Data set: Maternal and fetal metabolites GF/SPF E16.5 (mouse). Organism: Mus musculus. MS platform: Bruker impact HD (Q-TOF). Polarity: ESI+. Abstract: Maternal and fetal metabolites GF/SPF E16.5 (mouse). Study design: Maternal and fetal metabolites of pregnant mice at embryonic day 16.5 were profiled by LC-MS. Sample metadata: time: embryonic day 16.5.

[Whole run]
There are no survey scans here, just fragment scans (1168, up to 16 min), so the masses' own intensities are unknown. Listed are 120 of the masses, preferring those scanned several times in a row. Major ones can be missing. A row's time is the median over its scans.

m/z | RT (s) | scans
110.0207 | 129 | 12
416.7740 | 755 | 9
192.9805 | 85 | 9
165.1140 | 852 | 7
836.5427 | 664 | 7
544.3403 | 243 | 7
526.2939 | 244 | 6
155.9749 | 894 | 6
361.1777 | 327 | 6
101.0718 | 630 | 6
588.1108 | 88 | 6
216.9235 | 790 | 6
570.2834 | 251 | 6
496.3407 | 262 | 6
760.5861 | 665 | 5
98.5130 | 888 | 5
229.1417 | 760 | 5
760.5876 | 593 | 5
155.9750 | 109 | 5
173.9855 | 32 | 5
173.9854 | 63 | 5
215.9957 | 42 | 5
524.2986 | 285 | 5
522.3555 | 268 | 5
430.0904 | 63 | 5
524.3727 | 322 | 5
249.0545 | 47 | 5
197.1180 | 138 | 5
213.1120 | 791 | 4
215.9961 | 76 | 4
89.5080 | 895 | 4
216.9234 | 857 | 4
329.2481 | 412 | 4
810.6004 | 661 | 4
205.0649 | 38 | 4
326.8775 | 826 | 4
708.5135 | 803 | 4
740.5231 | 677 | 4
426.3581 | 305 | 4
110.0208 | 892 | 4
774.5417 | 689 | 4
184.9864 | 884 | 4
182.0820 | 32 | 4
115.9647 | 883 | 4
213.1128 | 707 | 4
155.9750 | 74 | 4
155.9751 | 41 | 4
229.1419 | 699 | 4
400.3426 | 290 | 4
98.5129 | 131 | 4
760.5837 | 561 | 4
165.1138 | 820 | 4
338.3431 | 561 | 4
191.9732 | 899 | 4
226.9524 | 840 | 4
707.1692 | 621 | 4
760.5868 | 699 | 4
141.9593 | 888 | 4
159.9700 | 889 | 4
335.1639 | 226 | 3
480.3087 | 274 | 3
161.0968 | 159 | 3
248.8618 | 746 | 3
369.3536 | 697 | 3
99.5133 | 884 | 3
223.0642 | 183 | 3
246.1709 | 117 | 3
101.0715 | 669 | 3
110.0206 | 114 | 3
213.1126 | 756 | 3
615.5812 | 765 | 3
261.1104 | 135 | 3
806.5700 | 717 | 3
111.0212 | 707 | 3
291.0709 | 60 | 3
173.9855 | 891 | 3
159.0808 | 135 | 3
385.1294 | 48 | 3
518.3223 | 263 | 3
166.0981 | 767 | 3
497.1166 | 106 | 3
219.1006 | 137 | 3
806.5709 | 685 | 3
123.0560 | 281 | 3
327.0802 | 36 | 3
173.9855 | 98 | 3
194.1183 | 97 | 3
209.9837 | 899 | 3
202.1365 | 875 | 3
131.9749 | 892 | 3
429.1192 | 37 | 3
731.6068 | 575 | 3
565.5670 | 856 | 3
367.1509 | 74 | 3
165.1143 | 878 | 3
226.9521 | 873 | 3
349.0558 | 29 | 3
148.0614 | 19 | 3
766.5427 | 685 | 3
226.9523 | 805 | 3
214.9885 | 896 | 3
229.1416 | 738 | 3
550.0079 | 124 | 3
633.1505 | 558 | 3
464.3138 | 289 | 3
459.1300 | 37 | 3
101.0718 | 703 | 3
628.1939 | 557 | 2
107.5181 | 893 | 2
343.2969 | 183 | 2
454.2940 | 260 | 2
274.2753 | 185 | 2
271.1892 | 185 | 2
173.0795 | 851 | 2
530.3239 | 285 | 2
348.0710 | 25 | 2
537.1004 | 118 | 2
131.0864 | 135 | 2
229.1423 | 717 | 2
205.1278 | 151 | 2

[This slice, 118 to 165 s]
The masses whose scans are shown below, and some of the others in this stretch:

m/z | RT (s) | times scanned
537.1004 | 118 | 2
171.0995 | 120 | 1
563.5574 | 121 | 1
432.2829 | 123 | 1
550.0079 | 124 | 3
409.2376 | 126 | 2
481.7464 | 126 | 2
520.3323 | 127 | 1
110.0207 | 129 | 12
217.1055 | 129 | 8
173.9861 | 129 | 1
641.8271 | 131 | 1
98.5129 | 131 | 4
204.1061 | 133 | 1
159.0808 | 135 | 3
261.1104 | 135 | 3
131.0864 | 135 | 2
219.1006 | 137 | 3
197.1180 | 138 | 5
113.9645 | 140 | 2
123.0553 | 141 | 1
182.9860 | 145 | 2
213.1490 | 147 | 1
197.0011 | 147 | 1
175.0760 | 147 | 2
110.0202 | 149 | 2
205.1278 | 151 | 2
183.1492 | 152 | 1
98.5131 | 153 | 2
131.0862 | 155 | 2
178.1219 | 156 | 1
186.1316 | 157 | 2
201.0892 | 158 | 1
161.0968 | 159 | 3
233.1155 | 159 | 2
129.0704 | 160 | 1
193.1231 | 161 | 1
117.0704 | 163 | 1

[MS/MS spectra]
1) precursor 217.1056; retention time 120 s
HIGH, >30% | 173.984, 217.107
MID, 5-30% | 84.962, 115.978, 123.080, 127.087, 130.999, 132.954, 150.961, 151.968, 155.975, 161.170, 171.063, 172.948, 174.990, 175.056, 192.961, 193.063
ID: Losses from the precursor: C2H6O to 171.063.

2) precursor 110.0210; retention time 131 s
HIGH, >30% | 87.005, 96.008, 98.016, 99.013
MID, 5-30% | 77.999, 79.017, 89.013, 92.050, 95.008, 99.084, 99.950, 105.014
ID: No confident match or formula.

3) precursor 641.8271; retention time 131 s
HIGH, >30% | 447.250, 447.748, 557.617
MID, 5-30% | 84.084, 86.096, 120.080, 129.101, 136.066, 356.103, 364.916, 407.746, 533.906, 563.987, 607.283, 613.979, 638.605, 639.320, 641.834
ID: Unknown.

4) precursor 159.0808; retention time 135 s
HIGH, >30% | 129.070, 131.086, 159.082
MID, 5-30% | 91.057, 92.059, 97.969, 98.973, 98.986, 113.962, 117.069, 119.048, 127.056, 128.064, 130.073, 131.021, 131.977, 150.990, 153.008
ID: Candidate ion formulas, none certain: C11H11O+, score 0.82. Assuming C11H11O+: assigned product ions: 131.086 C10H11+, 129.070 C10H9+, 119.048 C8H7O+, 117.069 C9H9+. Losses from the precursor: CO to 131.086, CH2O to 129.070.

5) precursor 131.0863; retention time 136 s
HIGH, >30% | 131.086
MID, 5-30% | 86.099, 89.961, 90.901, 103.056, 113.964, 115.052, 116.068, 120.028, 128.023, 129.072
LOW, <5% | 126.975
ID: Best ion formula, uncertain: C10H11+. This scan alone may not settle the call.

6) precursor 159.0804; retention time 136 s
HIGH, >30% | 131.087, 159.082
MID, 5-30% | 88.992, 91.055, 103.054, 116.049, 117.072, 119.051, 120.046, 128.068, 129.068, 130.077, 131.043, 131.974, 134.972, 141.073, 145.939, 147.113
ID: No confident match or formula.

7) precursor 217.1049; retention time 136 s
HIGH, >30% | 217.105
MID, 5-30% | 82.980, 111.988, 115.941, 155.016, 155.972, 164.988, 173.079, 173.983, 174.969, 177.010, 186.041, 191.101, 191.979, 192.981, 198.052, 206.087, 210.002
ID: Not annotated.

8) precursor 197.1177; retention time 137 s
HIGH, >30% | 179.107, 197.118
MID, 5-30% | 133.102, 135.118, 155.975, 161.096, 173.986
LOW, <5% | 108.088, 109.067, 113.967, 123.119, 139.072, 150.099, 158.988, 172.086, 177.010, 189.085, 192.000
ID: [M+H]+ of C11H16O3; best candidate, uncertain: Loliolide, CC1(C)CC(O)CC2(C)OC(=O)C=C12. This scan alone may not settle the call. Estimated probability 0.67.
Peaks: 197.118 = C11H17O3+ precursor; 179.107 = C11H15O2+ loss of H2O; 161.096 = C11H13O+ loss of 2 H2O; 133.102 = C10H13+ loss of CH2O2 + H2O
Candidates for C11H16O3 [M+H]+, with the chance of each: Loliolide, CC1(C)CC(O)CC2(C)OC(=O)C=C12 0.67; 9-ethyl-9-hydroxy-4-oxatricyclo[5.2.1.02,6]decan-3-one, CCC1(O)CC2CC1C1C(=O)OCC21 0.03; 8-ethyl-8-hydroxy-4-oxatricyclo[5.2.1.02,6]decan-3-one, CCC1(O)CC2CC1C1COC(=O)C21 0.03; other 0.27

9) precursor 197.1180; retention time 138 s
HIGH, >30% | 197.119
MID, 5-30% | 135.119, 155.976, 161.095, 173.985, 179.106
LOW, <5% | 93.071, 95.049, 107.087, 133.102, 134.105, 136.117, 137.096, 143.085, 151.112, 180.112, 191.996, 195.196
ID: Losses from the precursor: H2O to 179.106, C2H4O2 to 137.096, CH2O2 + H2O to 133.102.

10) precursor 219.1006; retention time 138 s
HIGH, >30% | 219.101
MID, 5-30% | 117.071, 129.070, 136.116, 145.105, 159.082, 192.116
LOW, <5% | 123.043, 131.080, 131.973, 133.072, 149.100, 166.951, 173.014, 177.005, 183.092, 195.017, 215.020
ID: Elutes with scan 8, and together they fit one molecule, C11H16O3, as [M+H]+ there and [M+Na]+ here. From this scan alone: No confident match or formula.

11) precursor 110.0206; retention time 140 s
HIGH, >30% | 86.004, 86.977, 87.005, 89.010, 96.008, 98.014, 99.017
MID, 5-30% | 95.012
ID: Not annotated.

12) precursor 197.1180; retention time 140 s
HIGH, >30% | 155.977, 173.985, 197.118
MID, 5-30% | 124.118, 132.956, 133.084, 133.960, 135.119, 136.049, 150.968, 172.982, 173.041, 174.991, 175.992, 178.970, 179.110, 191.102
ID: The ion is C11H17O3+. Much of the strong signal is not assigned to this ion.

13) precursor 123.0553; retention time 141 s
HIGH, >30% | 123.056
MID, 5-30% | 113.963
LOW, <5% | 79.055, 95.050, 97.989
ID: C6H7N2O+; most likely C6H6N2O as [M+H]+. No structure assigned.

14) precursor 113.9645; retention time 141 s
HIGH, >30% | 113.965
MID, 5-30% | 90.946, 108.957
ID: Reads as inorganic or metal-containing ion. Estimated probability 0.80.

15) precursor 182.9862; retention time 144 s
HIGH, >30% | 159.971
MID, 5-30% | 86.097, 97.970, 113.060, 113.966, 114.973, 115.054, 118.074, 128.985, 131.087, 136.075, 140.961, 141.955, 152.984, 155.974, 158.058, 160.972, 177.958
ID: Reads as inorganic or metal-containing ion. This scan alone may not settle the call. Estimated probability 0.77.

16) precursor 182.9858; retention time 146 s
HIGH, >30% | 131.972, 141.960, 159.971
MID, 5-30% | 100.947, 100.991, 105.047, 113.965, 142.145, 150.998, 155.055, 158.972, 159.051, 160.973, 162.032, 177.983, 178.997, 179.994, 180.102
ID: Reads as inorganic or metal-containing ion. Estimated probability 0.80.

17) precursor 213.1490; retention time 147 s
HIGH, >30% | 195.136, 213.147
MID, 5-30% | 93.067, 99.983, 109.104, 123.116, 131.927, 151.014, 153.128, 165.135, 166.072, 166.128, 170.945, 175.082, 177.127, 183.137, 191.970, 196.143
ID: The ion is C12H21O3+.

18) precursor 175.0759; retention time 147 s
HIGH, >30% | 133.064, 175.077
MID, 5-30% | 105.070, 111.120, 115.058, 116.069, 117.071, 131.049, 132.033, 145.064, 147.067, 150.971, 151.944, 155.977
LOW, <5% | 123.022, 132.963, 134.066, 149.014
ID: Losses from the precursor: CH2O to 145.064.

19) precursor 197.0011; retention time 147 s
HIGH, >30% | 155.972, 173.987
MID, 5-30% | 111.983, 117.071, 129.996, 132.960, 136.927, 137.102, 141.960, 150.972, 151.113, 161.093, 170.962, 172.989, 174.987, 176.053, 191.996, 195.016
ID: Reads as inorganic or metal-containing ion. Estimated probability 0.80.

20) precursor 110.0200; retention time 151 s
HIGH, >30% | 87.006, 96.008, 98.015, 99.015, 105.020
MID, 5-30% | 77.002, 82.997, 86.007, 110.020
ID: Reads as inorganic or metal-containing ion. Estimated probability 0.81.

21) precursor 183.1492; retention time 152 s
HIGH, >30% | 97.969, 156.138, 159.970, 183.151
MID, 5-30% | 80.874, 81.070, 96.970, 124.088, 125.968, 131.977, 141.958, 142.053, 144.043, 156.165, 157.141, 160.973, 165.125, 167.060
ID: Losses from the precursor: HCN to 156.138.

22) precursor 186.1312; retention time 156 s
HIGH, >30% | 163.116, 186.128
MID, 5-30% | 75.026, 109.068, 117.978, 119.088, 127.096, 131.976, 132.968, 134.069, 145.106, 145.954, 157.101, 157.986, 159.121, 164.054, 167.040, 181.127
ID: Losses from the precursor: HCN to 159.121.

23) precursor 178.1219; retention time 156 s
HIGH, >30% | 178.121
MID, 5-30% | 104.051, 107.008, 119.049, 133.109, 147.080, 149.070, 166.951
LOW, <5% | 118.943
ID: Best ion formula, uncertain: C11H16NO+.

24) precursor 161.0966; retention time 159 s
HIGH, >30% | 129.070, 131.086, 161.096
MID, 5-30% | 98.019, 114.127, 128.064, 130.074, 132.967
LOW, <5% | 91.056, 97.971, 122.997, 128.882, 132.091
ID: Best ion formula, uncertain: C11H13O+. This spectrum alone may not be enough to confirm it. Estimated probability 0.65.
Peaks: 161.096 = C11H13O+ precursor; 131.086 = C10H11+ loss of CH2O; 129.070 = C10H9+ loss of CH4O
Candidates for C11H14O2 [M+H-H2O]+, with the chance of each: 4-methoxy-1,2,3,4-tetrahydronaphthalen-1-ol, COC1CCC(O)c2ccccc21 0.06; 1-(methoxymethyl)-2,3-dihydroinden-1-ol, COCC1(O)CCc2ccccc21 0.04; other 0.90

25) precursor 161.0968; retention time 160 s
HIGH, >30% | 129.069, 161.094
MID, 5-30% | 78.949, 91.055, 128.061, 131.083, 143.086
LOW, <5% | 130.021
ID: The ion is C11H13O+. Estimated probability 0.97.
Peaks: 161.094 = C11H13O+ precursor; 143.086 = C11H11+ loss of H2O; 129.069 = C10H9+ loss of CH4O; 128.061 = C10H8+•

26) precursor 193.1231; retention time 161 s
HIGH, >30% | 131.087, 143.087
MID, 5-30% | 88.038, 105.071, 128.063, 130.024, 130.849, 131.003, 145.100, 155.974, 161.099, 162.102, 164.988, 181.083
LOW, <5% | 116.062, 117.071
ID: Best ion formula, uncertain: C12H17O2+. This spectrum alone may not be enough to confirm it.

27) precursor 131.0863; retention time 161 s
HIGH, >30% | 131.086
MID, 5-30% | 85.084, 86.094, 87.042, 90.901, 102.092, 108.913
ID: Best ion formula, uncertain: C10H11+. Possibly formed in the source.

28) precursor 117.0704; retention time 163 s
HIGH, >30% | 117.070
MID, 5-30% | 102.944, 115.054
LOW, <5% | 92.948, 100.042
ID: Best ion formula, uncertain: C9H9+.

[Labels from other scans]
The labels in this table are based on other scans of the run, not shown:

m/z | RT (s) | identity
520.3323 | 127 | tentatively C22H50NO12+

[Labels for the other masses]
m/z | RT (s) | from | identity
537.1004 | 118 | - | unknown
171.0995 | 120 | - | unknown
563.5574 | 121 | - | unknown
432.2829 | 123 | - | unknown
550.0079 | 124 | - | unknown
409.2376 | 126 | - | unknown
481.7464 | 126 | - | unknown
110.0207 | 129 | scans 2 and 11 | unknown
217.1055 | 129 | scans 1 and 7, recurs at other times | unknown (perhaps background, or a peak's tail)
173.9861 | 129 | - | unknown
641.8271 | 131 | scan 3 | unknown
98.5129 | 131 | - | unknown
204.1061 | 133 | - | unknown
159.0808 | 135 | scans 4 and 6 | unknown
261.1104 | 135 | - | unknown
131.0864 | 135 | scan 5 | tentatively C10H11+
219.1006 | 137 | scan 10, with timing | probably [M+Na]+ of the molecule that gives 197.1180 (tentatively Loliolide)
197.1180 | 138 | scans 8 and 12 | tentatively Loliolide, C11H16O3 [M+H]+
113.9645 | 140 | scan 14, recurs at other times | probably an inorganic or metal-containing ion (perhaps background, or a peak's tail)
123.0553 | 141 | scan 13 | probably C6H6N2O [M+H]+
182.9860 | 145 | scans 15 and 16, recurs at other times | probably an inorganic or metal-containing ion (perhaps background, or a peak's tail)
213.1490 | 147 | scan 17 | probably C12H21O3+
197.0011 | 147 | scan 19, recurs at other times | probably an inorganic or metal-containing ion (perhaps background, or a peak's tail)
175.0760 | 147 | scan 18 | unknown
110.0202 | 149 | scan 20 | probably an inorganic or metal-containing ion
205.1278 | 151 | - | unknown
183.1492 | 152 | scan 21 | unknown
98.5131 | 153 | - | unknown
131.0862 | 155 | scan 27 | tentatively C10H11+
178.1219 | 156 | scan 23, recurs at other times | tentatively C11H16NO+ (perhaps background, or a peak's tail)
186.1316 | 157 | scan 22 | unknown
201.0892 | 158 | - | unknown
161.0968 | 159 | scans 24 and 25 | tentatively C11H13O+
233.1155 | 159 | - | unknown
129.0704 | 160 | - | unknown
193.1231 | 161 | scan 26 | tentatively C12H17O2+
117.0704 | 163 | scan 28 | tentatively C9H9+

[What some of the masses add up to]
- At 138 s, 2 masses probably come from one molecule, tentatively Loliolide (C11H16O3): 197.1180 [M+H]+ and 219.1006 [M+Na]+.